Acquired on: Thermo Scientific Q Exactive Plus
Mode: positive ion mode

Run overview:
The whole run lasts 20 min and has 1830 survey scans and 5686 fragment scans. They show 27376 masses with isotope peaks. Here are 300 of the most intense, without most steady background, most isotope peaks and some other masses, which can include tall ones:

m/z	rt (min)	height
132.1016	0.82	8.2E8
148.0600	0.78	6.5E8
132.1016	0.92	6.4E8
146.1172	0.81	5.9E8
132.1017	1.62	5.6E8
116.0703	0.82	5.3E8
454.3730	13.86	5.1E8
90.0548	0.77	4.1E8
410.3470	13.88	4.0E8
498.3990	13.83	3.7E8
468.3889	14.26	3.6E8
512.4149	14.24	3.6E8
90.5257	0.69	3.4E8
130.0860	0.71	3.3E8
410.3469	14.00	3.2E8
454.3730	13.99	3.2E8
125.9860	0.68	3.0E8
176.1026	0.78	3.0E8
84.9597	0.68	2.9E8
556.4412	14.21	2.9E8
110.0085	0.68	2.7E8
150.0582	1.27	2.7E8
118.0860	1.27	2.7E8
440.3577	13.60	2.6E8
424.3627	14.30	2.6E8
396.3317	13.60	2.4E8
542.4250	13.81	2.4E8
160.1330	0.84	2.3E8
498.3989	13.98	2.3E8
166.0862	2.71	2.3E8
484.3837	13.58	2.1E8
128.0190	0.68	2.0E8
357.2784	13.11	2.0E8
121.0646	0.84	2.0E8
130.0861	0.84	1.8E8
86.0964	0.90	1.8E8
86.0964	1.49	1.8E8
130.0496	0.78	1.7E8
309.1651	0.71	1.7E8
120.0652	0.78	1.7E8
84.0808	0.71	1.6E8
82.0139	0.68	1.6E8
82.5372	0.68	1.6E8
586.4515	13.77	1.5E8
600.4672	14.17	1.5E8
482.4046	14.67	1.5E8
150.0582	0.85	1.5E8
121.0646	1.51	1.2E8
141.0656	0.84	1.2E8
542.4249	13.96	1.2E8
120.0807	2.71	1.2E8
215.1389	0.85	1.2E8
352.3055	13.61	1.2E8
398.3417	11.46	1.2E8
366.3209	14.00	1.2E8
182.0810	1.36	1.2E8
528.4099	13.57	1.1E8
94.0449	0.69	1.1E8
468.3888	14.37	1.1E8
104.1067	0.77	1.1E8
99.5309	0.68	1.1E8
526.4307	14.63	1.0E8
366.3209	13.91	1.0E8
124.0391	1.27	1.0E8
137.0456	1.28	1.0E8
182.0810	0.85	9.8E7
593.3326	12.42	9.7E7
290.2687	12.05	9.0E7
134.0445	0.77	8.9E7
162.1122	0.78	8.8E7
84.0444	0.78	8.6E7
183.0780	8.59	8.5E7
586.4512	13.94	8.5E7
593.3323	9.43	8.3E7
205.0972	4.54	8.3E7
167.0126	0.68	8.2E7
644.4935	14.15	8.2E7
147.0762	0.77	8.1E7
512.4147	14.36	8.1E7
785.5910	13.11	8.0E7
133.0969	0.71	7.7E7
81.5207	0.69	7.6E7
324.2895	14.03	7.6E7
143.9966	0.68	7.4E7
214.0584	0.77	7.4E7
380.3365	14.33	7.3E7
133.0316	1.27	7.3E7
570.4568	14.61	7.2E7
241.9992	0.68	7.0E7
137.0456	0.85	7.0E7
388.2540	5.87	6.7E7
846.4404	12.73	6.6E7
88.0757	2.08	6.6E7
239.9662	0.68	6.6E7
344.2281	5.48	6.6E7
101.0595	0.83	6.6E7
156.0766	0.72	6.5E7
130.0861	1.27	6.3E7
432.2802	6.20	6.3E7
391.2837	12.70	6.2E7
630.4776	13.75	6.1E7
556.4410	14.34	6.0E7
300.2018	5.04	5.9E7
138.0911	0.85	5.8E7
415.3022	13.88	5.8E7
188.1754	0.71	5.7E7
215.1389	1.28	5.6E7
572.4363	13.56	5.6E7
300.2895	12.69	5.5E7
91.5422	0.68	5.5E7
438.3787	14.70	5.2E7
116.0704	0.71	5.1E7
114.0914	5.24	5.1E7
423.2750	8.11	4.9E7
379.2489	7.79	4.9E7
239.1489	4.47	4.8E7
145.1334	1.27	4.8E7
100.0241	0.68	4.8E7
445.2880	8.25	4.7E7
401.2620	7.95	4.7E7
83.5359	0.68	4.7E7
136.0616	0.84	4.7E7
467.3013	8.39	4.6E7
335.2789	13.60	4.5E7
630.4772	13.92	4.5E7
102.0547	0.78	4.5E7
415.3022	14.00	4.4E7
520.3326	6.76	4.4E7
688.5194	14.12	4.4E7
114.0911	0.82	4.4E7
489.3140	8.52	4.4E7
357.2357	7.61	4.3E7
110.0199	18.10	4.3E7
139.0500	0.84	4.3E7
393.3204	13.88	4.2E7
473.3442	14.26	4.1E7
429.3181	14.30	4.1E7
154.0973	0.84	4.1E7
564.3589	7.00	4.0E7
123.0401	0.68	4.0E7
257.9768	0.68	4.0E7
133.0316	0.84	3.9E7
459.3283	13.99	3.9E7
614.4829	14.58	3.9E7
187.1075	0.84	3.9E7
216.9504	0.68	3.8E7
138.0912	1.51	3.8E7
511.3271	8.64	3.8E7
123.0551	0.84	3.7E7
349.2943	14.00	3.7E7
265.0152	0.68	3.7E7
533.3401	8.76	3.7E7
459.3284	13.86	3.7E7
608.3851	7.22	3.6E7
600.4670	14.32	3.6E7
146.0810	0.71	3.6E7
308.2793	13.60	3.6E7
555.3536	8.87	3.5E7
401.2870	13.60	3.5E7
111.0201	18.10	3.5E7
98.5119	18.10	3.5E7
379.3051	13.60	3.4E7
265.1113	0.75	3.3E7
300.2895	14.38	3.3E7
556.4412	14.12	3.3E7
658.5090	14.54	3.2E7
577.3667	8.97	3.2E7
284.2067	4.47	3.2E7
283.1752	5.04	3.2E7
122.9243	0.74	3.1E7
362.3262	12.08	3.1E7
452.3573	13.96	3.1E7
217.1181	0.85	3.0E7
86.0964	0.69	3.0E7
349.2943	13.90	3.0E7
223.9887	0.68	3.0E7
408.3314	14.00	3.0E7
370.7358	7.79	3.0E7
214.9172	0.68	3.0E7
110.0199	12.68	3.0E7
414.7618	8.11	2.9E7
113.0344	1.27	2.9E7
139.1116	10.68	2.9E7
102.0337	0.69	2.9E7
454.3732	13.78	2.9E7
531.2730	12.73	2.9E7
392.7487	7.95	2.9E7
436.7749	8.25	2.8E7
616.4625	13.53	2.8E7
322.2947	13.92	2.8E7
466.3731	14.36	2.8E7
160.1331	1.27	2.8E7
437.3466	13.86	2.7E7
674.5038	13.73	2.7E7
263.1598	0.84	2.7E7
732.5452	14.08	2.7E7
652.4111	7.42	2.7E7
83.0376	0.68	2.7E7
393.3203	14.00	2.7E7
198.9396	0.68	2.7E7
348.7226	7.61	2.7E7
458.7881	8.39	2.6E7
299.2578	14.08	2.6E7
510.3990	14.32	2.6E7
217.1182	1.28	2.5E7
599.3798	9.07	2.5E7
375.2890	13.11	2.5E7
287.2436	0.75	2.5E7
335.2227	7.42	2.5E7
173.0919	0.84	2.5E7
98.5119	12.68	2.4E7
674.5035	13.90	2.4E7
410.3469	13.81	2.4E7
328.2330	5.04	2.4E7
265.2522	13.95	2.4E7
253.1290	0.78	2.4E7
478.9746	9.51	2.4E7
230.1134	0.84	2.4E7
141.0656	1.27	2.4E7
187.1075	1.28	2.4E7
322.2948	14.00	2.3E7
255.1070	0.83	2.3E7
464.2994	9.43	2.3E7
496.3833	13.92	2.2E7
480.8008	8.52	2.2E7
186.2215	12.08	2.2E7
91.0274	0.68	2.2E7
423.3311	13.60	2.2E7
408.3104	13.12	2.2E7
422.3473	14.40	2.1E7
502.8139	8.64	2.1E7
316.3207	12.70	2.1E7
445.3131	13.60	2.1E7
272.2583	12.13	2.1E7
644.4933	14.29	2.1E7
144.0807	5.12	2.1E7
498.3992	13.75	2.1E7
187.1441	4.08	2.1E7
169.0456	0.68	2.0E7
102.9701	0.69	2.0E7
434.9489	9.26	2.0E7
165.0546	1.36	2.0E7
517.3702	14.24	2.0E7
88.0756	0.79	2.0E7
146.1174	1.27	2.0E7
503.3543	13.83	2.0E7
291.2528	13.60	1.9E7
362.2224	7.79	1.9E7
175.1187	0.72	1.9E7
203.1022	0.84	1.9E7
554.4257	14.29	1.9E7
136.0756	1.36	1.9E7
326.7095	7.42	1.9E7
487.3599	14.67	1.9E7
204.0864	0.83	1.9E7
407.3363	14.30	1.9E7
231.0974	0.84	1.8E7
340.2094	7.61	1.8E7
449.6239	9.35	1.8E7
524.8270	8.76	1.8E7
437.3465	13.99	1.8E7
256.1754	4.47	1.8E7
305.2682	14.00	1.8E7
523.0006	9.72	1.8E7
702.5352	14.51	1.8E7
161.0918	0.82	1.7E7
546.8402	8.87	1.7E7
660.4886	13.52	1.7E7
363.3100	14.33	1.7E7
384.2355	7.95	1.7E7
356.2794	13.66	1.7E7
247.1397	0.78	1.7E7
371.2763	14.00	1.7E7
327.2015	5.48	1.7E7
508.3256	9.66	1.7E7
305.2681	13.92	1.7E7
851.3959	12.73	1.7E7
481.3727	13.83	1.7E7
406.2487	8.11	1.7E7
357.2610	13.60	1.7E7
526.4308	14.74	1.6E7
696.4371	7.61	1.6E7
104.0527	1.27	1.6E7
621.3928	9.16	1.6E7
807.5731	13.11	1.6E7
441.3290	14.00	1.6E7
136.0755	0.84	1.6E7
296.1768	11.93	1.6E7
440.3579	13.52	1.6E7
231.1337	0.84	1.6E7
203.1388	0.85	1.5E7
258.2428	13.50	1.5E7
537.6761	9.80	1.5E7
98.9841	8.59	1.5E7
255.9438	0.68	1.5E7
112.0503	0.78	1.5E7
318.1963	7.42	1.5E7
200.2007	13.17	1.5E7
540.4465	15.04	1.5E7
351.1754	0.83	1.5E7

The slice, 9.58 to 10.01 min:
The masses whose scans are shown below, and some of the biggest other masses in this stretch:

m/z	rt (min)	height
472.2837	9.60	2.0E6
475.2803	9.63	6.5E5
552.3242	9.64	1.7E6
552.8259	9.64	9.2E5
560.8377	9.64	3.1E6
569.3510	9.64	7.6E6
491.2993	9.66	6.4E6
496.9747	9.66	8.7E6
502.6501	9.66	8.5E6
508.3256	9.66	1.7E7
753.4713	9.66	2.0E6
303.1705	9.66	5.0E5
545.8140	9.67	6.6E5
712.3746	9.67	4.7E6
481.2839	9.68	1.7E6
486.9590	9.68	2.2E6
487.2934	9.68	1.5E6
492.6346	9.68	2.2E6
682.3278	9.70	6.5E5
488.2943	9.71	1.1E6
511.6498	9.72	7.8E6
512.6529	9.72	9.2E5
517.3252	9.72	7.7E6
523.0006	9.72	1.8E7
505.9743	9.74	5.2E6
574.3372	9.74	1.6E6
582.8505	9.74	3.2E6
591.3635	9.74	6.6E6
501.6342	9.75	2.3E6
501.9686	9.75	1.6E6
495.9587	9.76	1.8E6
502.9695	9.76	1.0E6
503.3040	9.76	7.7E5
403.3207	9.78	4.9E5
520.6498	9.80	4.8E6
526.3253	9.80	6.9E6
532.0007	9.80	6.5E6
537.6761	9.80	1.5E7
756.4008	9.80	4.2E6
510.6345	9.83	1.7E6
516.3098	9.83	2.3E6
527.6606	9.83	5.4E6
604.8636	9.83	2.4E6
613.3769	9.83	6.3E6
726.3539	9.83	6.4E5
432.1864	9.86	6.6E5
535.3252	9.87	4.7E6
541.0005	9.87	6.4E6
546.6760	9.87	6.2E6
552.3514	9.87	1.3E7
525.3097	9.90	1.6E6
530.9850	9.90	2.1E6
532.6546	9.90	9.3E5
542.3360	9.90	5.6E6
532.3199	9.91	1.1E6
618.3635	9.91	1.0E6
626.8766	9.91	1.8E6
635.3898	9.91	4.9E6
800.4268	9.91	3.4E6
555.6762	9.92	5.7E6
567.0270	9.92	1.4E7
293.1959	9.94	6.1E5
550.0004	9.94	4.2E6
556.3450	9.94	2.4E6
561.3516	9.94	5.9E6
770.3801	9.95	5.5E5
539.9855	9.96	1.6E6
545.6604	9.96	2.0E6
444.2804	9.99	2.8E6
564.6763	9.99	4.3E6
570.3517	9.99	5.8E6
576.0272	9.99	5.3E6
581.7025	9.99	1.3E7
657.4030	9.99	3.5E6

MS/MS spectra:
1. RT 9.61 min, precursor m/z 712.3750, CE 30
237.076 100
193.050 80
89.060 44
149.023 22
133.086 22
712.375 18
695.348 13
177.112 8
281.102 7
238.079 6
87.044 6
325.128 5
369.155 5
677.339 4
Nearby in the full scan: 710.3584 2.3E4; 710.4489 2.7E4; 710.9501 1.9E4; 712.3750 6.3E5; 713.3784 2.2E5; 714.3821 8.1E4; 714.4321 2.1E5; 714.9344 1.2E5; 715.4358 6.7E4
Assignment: Likely formula C32H54O16 ([M+NH4]+, ion C32H58NO16+). (p = 0.97). Class: Benzene and substituted derivatives.
Peak formulas, by exact mass: 87.044 = C4H7O2+; 89.060 = C4H9O2+; 149.023 = C8H5O3+; 177.112 = C8H17O4+; 193.050 = C10H9O4+; 237.076 = C12H13O5+; 281.102 = C14H17O6+; 325.128 = C16H21O7+; 369.155 = C18H25O8+; 677.339 = C32H53O15+ (loss of H2O + NH3); 695.348 = C32H55O16+ (loss of NH3); 712.375 = C32H58NO16+ precursor
Structure candidates for C32H54O16 [M+NH4]+, most likely first: O=C(OCCOCCOCCOCCOCCOCCO)c1ccccc1C(=O)OCCOCCOCCOCCOCCOCCO (in silico) 0.09; O=C(OCCOCCOCCOCCOCCOCCO)c1ccc(C(=O)OCCOCCOCCOCCOCCOCCO)cc1 (in silico) 0.03; none of these 0.88

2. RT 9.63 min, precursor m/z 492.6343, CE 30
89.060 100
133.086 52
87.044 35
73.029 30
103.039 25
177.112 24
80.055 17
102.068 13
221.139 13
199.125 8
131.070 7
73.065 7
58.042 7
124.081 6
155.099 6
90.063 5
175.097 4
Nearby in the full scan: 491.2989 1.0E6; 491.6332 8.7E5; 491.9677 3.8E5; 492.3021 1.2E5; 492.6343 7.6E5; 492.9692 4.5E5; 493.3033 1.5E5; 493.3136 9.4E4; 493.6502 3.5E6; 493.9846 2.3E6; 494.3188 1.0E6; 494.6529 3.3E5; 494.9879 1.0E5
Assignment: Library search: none. No confident formula. Low-mass fragments fit 131.070 C6H11O3+, 103.039 C4H7O3+, 89.060 C4H9O2+, 87.044 C4H7O2+, 73.065 C4H9O+, 73.029 C3H5O2+. Possible markers: 89.060 (polyethylene glycol unit). The spectrum may be mixed.

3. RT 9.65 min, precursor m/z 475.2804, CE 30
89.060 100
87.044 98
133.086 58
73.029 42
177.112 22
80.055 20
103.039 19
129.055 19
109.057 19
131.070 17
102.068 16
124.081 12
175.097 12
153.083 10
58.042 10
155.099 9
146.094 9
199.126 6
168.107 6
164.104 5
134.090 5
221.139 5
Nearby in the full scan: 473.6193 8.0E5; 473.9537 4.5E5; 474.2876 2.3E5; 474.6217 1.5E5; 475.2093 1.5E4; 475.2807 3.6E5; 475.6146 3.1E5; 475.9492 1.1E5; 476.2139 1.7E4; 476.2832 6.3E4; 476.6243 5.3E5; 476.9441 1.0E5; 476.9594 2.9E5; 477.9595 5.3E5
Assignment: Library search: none. Candidate ion formulas, none certain: C24H44O7P+ 0.19. Low-mass fragments fit 131.070 C6H11O3+, 129.055 C6H9O3+, 103.039 C4H7O3+, 89.060 C4H9O2+, 87.044 C4H7O2+, 73.029 C3H5O2+. Possible markers: 89.060 (polyethylene glycol unit). The spectrum may be mixed.

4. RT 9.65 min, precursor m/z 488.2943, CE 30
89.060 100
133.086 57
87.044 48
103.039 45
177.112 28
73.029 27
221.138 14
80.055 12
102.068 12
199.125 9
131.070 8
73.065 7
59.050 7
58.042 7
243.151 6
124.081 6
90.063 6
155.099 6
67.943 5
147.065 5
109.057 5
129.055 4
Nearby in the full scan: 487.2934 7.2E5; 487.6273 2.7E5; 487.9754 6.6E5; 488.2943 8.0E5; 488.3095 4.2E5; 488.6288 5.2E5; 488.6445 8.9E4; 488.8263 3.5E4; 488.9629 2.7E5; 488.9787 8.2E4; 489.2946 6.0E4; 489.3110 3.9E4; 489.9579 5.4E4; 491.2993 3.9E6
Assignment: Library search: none. No confident formula. Low-mass fragments fit 131.070 C6H11O3+, 103.039 C4H7O3+, 89.060 C4H9O2+, 87.044 C4H7O2+, 73.065 C4H9O+, 73.029 C3H5O2+, 59.050 C3H7O+. Possible markers: 89.060 (polyethylene glycol unit). The spectrum may be mixed.

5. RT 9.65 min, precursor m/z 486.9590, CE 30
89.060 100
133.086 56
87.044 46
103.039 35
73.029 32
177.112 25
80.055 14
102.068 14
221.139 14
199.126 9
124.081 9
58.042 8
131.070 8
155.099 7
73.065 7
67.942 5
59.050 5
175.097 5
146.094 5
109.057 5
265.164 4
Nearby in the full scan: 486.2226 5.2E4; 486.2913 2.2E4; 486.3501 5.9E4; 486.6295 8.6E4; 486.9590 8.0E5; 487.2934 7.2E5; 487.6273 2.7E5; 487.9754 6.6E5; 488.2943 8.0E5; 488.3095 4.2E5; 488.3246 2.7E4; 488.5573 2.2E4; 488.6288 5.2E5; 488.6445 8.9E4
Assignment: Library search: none. No confident formula. Low-mass fragments fit 131.070 C6H11O3+, 103.039 C4H7O3+, 89.060 C4H9O2+, 87.044 C4H7O2+, 73.065 C4H9O+, 73.029 C3H5O2+. Possible markers: 89.060 (polyethylene glycol unit). The spectrum may be mixed.

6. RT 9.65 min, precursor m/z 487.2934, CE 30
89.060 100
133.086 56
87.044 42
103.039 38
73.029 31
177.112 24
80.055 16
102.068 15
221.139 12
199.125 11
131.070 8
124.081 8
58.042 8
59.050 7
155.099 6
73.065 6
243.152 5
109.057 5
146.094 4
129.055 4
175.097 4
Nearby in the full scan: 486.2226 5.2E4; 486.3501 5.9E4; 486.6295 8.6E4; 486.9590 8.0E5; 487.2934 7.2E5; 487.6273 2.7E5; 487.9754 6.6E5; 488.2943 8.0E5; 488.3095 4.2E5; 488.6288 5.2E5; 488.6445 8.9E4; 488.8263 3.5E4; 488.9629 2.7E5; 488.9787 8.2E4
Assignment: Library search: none. No confident formula. Low-mass fragments fit 131.070 C6H11O3+, 103.039 C4H7O3+, 89.060 C4H9O2+, 87.044 C4H7O2+, 73.065 C4H9O+, 73.029 C3H5O2+, 59.050 C3H7O+. Possible markers: 89.060 (polyethylene glycol unit). The spectrum may be mixed.

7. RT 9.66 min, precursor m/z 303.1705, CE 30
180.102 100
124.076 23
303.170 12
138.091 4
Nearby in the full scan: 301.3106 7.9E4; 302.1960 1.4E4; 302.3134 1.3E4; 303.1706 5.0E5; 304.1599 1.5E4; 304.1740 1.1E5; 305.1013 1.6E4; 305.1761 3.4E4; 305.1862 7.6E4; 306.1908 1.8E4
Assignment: Tentative composition C17H23N2O3+. (p = 0.53).
Peak formulas, by exact mass: 124.076 = C7H10NO+; 138.091 = C8H12NO+; 180.102 = C10H14NO2+; 303.170 = C17H23N2O3+ precursor

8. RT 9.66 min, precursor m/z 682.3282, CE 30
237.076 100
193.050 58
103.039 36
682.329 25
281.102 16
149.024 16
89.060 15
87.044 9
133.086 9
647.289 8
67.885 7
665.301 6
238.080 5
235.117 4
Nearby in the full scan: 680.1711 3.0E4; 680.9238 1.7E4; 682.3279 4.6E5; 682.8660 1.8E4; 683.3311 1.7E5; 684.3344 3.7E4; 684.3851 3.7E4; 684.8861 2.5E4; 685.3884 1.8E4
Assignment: Likely formula C30H48O16 ([M+NH4]+, ion C30H52NO16+). (p = 0.97). Class: Benzene and substituted derivatives.
Peak formulas, by exact mass: 87.044 = C4H7O2+; 89.060 = C4H9O2+; 103.039 = C4H7O3+; 149.024 = C8H5O3+; 193.050 = C10H9O4+; 235.117 = C10H19O6+; 237.076 = C12H13O5+; 281.102 = C14H17O6+; 647.289 = C30H47O15+ (loss of H2O + NH3); 665.301 = C30H49O16+ (loss of NH3); 682.329 = C30H52NO16+ precursor

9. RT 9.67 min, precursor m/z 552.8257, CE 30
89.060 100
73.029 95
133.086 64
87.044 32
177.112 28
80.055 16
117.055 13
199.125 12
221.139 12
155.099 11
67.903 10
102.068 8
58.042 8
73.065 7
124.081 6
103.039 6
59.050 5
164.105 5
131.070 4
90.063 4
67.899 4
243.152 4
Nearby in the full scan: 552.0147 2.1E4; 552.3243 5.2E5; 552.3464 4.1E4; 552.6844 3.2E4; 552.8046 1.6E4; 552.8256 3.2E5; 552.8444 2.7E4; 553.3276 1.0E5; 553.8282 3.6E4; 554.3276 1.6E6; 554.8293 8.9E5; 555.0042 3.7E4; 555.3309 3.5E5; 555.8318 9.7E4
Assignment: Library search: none. No confident formula. Low-mass fragments fit 117.055 C5H9O3+, 103.039 C4H7O3+, 89.060 C4H9O2+, 87.044 C4H7O2+, 73.065 C4H9O+, 73.029 C3H5O2+, 59.050 C3H7O+. Possible markers: 89.060 (polyethylene glycol unit). The spectrum may be mixed.

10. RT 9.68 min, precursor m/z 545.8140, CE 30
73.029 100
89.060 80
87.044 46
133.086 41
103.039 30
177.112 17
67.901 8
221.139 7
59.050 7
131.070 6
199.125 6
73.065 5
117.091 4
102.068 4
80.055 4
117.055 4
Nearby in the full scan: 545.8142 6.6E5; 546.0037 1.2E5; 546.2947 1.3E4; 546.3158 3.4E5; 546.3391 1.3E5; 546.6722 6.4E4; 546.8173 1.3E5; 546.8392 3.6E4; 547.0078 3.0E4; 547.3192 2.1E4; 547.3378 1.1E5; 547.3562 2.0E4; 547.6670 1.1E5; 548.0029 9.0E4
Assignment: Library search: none. No confident formula. Low-mass fragments fit 131.070 C6H11O3+, 103.039 C4H7O3+, 89.060 C4H9O2+, 87.044 C4H7O2+, 73.029 C3H5O2+, 59.050 C3H7O+. Possible markers: 89.060 (polyethylene glycol unit).

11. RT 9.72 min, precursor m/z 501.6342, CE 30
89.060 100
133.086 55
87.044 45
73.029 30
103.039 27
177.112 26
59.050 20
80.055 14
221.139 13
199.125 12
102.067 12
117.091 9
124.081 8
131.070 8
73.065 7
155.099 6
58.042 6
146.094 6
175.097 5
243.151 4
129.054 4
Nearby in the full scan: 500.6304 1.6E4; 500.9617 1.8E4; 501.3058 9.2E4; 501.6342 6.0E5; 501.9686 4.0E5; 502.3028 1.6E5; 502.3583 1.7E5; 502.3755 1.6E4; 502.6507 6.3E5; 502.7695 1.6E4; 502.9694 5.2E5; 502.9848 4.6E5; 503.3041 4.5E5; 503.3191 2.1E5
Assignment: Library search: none. No confident formula. Low-mass fragments fit 131.070 C6H11O3+, 117.091 C6H13O2+, 103.039 C4H7O3+, 89.060 C4H9O2+, 87.044 C4H7O2+, 73.065 C4H9O+, 73.029 C3H5O2+, 59.050 C3H7O+. Possible markers: 89.060 (polyethylene glycol unit). The spectrum may be mixed.

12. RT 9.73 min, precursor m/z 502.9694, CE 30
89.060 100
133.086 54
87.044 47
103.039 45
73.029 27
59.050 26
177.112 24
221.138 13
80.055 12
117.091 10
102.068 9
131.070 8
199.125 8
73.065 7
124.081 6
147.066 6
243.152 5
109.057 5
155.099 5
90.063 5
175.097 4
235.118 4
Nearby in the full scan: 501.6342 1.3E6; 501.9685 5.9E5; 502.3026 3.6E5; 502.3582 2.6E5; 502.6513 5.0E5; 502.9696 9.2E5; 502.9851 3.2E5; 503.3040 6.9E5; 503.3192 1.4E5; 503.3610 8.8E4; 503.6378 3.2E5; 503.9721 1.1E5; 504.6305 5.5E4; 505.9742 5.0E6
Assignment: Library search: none. No confident formula. Low-mass fragments fit 131.070 C6H11O3+, 117.091 C6H13O2+, 103.039 C4H7O3+, 89.060 C4H9O2+, 87.044 C4H7O2+, 73.065 C4H9O+, 73.029 C3H5O2+, 59.050 C3H7O+. Possible markers: 89.060 (polyethylene glycol unit). The spectrum may be mixed.

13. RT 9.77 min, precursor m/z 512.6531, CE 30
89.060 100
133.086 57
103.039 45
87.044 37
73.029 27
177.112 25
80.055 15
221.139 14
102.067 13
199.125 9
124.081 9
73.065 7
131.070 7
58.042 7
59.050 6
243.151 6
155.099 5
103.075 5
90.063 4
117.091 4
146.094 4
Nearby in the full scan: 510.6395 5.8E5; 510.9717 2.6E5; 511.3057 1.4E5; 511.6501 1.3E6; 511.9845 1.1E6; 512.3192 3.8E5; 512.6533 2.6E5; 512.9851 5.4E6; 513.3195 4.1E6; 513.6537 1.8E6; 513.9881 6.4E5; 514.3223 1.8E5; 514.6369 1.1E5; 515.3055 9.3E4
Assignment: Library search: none. No confident formula. Low-mass fragments fit 131.070 C6H11O3+, 103.039 C4H7O3+, 89.060 C4H9O2+, 87.044 C4H7O2+, 73.065 C4H9O+, 73.029 C3H5O2+, 59.050 C3H7O+. Possible markers: 89.060 (polyethylene glycol unit). The spectrum may be mixed.

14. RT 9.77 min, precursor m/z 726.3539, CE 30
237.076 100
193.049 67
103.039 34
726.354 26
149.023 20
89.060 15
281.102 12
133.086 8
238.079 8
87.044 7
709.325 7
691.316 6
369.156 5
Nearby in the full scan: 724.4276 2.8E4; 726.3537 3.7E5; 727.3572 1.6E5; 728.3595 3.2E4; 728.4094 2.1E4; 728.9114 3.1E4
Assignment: Likely formula C32H52O17 ([M+NH4]+, ion C32H56NO17+). (p = 0.92). Class: Benzene and substituted derivatives.
Peak formulas, by exact mass: 87.044 = C4H7O2+; 89.060 = C4H9O2+; 103.039 = C4H7O3+; 149.023 = C8H5O3+; 193.049 = C10H9O4+; 237.076 = C12H13O5+; 281.102 = C14H17O6+; 369.156 = C18H25O8+; 691.316 = C32H51O16+ (loss of H2O + NH3); 709.325 = C32H53O17+ (loss of NH3); 726.354 = C32H56NO17+ precursor

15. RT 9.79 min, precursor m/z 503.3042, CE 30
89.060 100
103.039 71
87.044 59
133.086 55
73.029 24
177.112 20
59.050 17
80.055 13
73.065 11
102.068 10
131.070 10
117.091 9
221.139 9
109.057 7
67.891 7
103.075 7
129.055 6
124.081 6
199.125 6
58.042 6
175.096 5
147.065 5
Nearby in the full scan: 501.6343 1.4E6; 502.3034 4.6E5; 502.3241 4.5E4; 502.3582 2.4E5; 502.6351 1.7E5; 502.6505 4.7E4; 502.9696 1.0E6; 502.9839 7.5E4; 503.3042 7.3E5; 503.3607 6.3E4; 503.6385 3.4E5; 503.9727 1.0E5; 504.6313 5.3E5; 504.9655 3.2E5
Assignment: Likely undecaethylene glycol, OCCOCCOCCOCCOCCOCCOCCOCCOCCOCCOCCO or a close isomer (C22H46O12, [M+H]+). (p = 0.90) Class: Organooxygen compounds. The spectrum may be mixed.
Peak formulas, by exact mass: 59.050 = C3H7O+; 73.029 = C3H5O2+; 73.065 = C4H9O+; 87.044 = C4H7O2+; 89.060 = C4H9O2+; 103.039 = C4H7O3+; 103.075 = C5H11O2+; 117.091 = C6H13O2+; 129.055 = C6H9O3+; 131.070 = C6H11O3+; 147.065 = C6H11O4+; 175.096 = C8H15O4+; 177.112 = C8H17O4+; 221.139 = C10H21O5+
Structure candidates for C22H46O12 [M+H]+, most likely first: undecaethylene glycol, OCCOCCOCCOCCOCCOCCOCCOCCOCCOCCOCCO 0.46; none of these 0.54

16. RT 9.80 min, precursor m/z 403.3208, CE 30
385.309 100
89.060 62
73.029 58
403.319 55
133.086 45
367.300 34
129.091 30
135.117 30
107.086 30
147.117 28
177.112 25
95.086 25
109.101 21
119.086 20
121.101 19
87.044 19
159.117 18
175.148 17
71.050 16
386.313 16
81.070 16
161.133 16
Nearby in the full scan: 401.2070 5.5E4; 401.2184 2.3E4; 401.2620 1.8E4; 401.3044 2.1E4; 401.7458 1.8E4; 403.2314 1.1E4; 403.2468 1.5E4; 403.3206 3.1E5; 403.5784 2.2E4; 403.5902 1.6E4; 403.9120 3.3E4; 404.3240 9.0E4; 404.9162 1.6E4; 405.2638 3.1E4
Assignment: Ion formula C26H43O3+; adduct and structure open. (p = 0.97).
Peak formulas, by exact mass: 71.050 = C4H7O+; 73.029 = C3H5O2+; 81.070 = C6H9+; 87.044 = C4H7O2+; 95.086 = C7H11+; 107.086 = C8H11+; 109.101 = C8H13+; 119.086 = C9H11+; 121.101 = C9H13+; 129.091 = C7H13O2+; 135.117 = C10H15+; 147.117 = C11H15+; 159.117 = C12H15+; 161.133 = C12H17+; 175.148 = C13H19+; 367.300 = C26H39O+ (loss of 2 H2O); 385.309 = C26H41O2+ (loss of H2O); 403.319 = C26H43O3+ precursor

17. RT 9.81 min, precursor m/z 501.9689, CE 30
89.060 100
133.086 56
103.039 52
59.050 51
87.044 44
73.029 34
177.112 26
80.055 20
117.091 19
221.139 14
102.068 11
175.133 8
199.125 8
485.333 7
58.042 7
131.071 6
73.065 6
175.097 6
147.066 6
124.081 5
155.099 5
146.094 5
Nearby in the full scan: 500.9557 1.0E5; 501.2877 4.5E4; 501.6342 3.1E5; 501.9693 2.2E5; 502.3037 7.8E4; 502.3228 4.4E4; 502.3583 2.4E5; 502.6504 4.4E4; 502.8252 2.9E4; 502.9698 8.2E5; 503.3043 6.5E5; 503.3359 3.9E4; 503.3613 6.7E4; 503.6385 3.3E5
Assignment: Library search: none. No confident formula. Low-mass fragments fit 131.071 C6H11O3+, 117.091 C6H13O2+, 103.039 C4H7O3+, 89.060 C4H9O2+, 87.044 C4H7O2+, 73.065 C4H9O+, 73.029 C3H5O2+, 59.050 C3H7O+. Possible markers: 89.060 (polyethylene glycol unit). The spectrum may be mixed.

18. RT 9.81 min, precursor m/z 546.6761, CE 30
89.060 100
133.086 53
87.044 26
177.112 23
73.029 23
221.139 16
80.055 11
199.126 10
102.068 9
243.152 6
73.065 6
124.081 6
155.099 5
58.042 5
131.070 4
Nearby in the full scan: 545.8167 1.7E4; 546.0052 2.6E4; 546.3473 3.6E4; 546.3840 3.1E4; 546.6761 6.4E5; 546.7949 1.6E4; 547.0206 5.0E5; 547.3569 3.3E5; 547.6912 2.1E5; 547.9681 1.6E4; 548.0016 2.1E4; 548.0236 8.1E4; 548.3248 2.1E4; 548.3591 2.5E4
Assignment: Likely multiply charged ion. Another ion of the same compound would help confirm this. (p = 0.90) The spectrum may be mixed.

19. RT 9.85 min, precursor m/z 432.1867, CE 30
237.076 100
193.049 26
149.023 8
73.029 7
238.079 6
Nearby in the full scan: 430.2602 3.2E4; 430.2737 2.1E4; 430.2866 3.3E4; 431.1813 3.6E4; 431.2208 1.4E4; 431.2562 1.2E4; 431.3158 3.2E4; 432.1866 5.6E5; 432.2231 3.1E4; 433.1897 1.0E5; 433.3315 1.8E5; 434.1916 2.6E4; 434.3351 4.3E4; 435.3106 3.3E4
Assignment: Likely formula C19H26O10 ([M+NH4]+, ion C19H30NO10+). (p = 0.96). Class: Benzene and substituted derivatives.
Peak formulas, by exact mass: 73.029 = C3H5O2+; 149.023 = C8H5O3+; 193.049 = C10H9O4+; 237.076 = C12H13O5+

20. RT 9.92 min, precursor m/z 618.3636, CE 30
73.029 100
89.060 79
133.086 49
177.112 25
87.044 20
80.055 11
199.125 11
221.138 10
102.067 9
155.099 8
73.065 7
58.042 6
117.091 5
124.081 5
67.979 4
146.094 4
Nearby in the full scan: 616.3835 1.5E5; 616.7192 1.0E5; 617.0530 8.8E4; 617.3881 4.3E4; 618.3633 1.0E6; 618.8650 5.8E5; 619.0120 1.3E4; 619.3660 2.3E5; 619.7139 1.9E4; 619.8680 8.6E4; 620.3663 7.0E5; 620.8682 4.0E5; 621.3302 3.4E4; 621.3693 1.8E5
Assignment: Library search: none. Candidate ion formulas, none certain: C34H52NO9+ 0.46; C27H57NO12P+ 0.14. Low-mass fragments fit 117.091 C6H13O2+, 89.060 C4H9O2+, 87.044 C4H7O2+, 73.065 C4H9O+, 73.029 C3H5O2+. Possible markers: 89.060 (polyethylene glycol unit).

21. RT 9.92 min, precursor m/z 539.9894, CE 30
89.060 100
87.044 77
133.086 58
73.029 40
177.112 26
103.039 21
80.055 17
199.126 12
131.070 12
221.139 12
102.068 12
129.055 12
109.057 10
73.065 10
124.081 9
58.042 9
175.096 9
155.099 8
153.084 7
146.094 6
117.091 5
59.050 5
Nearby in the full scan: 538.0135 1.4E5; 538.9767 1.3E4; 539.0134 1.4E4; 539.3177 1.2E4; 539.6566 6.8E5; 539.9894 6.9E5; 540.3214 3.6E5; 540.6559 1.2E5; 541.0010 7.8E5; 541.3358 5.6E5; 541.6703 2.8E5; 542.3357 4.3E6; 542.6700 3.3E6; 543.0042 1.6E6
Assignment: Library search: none. No confident formula. Low-mass fragments fit 131.070 C6H11O3+, 129.055 C6H9O3+, 103.039 C4H7O3+, 89.060 C4H9O2+, 87.044 C4H7O2+, 73.065 C4H9O+, 73.029 C3H5O2+. Possible markers: 89.060 (polyethylene glycol unit). The spectrum may be mixed.

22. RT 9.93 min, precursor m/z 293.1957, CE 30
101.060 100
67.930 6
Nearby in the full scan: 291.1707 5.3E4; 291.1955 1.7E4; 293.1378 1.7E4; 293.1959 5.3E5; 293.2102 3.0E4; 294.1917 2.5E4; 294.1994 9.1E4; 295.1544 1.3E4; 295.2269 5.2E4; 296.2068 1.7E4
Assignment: Likely formula C14H28O6 ([M+H]+, ion C14H29O6+). (p = 0.98).
Peak formulas, by exact mass: 101.060 = C5H9O2+

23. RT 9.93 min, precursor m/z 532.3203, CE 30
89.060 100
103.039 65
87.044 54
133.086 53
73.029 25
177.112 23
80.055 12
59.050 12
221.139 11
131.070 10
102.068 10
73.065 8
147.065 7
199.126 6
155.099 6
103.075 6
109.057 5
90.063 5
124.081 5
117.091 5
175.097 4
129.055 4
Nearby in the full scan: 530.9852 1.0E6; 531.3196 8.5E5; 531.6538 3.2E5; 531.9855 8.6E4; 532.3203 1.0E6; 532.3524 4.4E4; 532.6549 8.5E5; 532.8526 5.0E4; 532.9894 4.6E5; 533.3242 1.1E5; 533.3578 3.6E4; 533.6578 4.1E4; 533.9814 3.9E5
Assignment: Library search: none. No confident formula. Low-mass fragments fit 131.070 C6H11O3+, 103.075 C5H11O2+, 103.039 C4H7O3+, 89.060 C4H9O2+, 87.044 C4H7O2+, 73.065 C4H9O+, 73.029 C3H5O2+, 59.050 C3H7O+. Possible markers: 89.060 (polyethylene glycol unit). The spectrum may be mixed.

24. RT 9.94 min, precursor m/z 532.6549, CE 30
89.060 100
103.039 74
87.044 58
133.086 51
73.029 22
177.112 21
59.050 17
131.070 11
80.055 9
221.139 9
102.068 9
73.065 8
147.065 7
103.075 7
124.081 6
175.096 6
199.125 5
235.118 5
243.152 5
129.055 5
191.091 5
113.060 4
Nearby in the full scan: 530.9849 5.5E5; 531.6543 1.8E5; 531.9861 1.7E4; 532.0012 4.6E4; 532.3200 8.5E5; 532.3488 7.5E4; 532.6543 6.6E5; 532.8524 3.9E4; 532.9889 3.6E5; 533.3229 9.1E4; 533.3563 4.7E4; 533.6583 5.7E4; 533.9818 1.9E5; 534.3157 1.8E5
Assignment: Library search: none. No confident formula. Low-mass fragments fit 131.070 C6H11O3+, 103.075 C5H11O2+, 103.039 C4H7O3+, 89.060 C4H9O2+, 87.044 C4H7O2+, 73.065 C4H9O+, 73.029 C3H5O2+, 59.050 C3H7O+. Possible markers: 89.060 (polyethylene glycol unit). The spectrum may be mixed.

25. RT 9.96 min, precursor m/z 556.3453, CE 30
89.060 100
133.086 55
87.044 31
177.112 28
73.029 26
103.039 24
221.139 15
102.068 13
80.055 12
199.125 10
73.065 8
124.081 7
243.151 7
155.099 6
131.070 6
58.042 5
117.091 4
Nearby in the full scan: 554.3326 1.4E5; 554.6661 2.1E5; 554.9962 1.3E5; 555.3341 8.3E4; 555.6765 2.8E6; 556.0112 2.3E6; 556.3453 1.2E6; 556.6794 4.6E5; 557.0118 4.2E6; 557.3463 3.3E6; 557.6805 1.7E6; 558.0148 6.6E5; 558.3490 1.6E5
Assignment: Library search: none. No confident formula. Low-mass fragments fit 131.070 C6H11O3+, 103.039 C4H7O3+, 89.060 C4H9O2+, 87.044 C4H7O2+, 73.065 C4H9O+, 73.029 C3H5O2+. Possible markers: 89.060 (polyethylene glycol unit). The spectrum may be mixed.

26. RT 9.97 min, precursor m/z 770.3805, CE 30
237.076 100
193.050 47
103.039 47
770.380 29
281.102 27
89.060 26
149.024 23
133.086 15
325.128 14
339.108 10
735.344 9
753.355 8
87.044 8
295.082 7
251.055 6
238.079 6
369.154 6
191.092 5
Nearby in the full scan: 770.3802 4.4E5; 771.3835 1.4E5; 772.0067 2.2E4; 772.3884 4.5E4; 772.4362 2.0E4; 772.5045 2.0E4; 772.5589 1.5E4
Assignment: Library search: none. No confident formula. Low-mass fragments fit 103.039 C4H7O3+, 89.060 C4H9O2+, 87.044 C4H7O2+. Possible markers: 89.060 (polyethylene glycol unit).

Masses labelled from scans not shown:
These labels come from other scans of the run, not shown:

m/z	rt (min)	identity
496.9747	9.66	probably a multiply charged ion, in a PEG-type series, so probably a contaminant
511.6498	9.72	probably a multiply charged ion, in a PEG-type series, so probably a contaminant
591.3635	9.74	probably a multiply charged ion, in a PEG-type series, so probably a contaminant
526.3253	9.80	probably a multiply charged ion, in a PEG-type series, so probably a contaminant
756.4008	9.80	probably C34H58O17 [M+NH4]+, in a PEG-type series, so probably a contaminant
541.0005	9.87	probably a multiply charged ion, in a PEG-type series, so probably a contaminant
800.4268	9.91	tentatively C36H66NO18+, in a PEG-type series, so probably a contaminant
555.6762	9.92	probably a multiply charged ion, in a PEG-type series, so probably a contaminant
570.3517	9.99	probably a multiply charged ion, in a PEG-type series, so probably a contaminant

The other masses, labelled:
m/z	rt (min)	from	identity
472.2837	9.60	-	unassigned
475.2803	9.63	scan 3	unassigned
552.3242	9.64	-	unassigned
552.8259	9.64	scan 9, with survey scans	probably an isotope peak of 552.3242
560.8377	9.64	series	probably an ethoxylated polymer, one of a series with steps of C2H4O
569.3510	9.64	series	probably an ethoxylated polymer, one of a series with steps of C2H4O
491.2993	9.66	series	probably an ethoxylated polymer, one of a series with steps of C2H4O
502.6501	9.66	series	probably an ethoxylated polymer, one of a series with steps of C2H4O
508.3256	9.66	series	probably an ethoxylated polymer, one of a series with steps of C2H4O
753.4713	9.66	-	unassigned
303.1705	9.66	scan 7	tentatively C17H23N2O3+
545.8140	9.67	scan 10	unassigned
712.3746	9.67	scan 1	probably C32H54O16 [M+NH4]+, in a PEG-type series, so probably a contaminant
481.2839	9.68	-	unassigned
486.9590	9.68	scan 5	unassigned
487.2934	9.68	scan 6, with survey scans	probably an isotope peak of 486.9590
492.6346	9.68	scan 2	unassigned
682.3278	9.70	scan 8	probably C30H48O16 [M+NH4]+
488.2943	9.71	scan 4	unassigned
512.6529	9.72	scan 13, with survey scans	probably an isotope peak of 511.6498
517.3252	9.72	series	probably an ethoxylated polymer, one of a series with steps of C2H4O
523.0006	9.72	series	probably an ethoxylated polymer, one of a series with steps of C2H4O
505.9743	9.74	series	probably an ethoxylated polymer, one of a series with steps of C2H4O
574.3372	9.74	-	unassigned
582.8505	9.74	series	probably an ethoxylated polymer, one of a series with steps of C2H4O
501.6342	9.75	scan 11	unassigned
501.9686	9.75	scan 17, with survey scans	probably an isotope peak of 501.6342
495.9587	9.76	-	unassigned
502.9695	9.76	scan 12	unassigned
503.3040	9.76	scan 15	likely undecaethylene glycol or an isomer, C22H46O12 [M+H]+ (the spectrum may be mixed), usually a lab contaminant
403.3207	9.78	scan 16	C26H43O3+
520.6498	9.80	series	probably an ethoxylated polymer, one of a series with steps of C2H4O
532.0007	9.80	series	probably an ethoxylated polymer, one of a series with steps of C2H4O
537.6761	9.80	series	probably an ethoxylated polymer, one of a series with steps of C2H4O
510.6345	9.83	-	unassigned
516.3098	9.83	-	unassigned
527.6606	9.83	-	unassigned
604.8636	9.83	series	probably an ethoxylated polymer, one of a series with steps of C2H4O
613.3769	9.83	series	probably an ethoxylated polymer, one of a series with steps of C2H4O
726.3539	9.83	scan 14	probably C32H52O17 [M+NH4]+
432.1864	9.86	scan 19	probably C19H26O10 [M+NH4]+
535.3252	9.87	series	probably an ethoxylated polymer, one of a series with steps of C2H4O
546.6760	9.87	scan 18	probably a multiply charged ion, in a PEG-type series, so probably a contaminant
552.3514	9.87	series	probably an ethoxylated polymer, one of a series with steps of C2H4O
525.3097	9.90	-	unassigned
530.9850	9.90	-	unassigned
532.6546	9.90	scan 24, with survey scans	probably an isotope peak of 532.3199
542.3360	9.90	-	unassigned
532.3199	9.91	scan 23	unassigned
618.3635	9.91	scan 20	unassigned
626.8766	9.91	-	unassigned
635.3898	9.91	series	probably an ethoxylated polymer, one of a series with steps of C2H4O
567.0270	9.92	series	probably an ethoxylated polymer, one of a series with steps of C2H4O
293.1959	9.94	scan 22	probably C14H28O6 [M+H]+
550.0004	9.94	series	probably an ethoxylated polymer, one of a series with steps of C2H4O
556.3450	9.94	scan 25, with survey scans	probably an isotope peak of 555.6762
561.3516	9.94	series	probably an ethoxylated polymer, one of a series with steps of C2H4O
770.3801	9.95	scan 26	unassigned
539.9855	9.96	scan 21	unassigned
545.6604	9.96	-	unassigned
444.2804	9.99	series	probably an ethoxylated polymer, one of a series with steps of C2H4O
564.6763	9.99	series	probably an ethoxylated polymer, one of a series with steps of C2H4O
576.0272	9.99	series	probably an ethoxylated polymer, one of a series with steps of C2H4O
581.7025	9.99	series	probably an ethoxylated polymer, one of a series with steps of C2H4O
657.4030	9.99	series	probably an ethoxylated polymer, one of a series with steps of C2H4O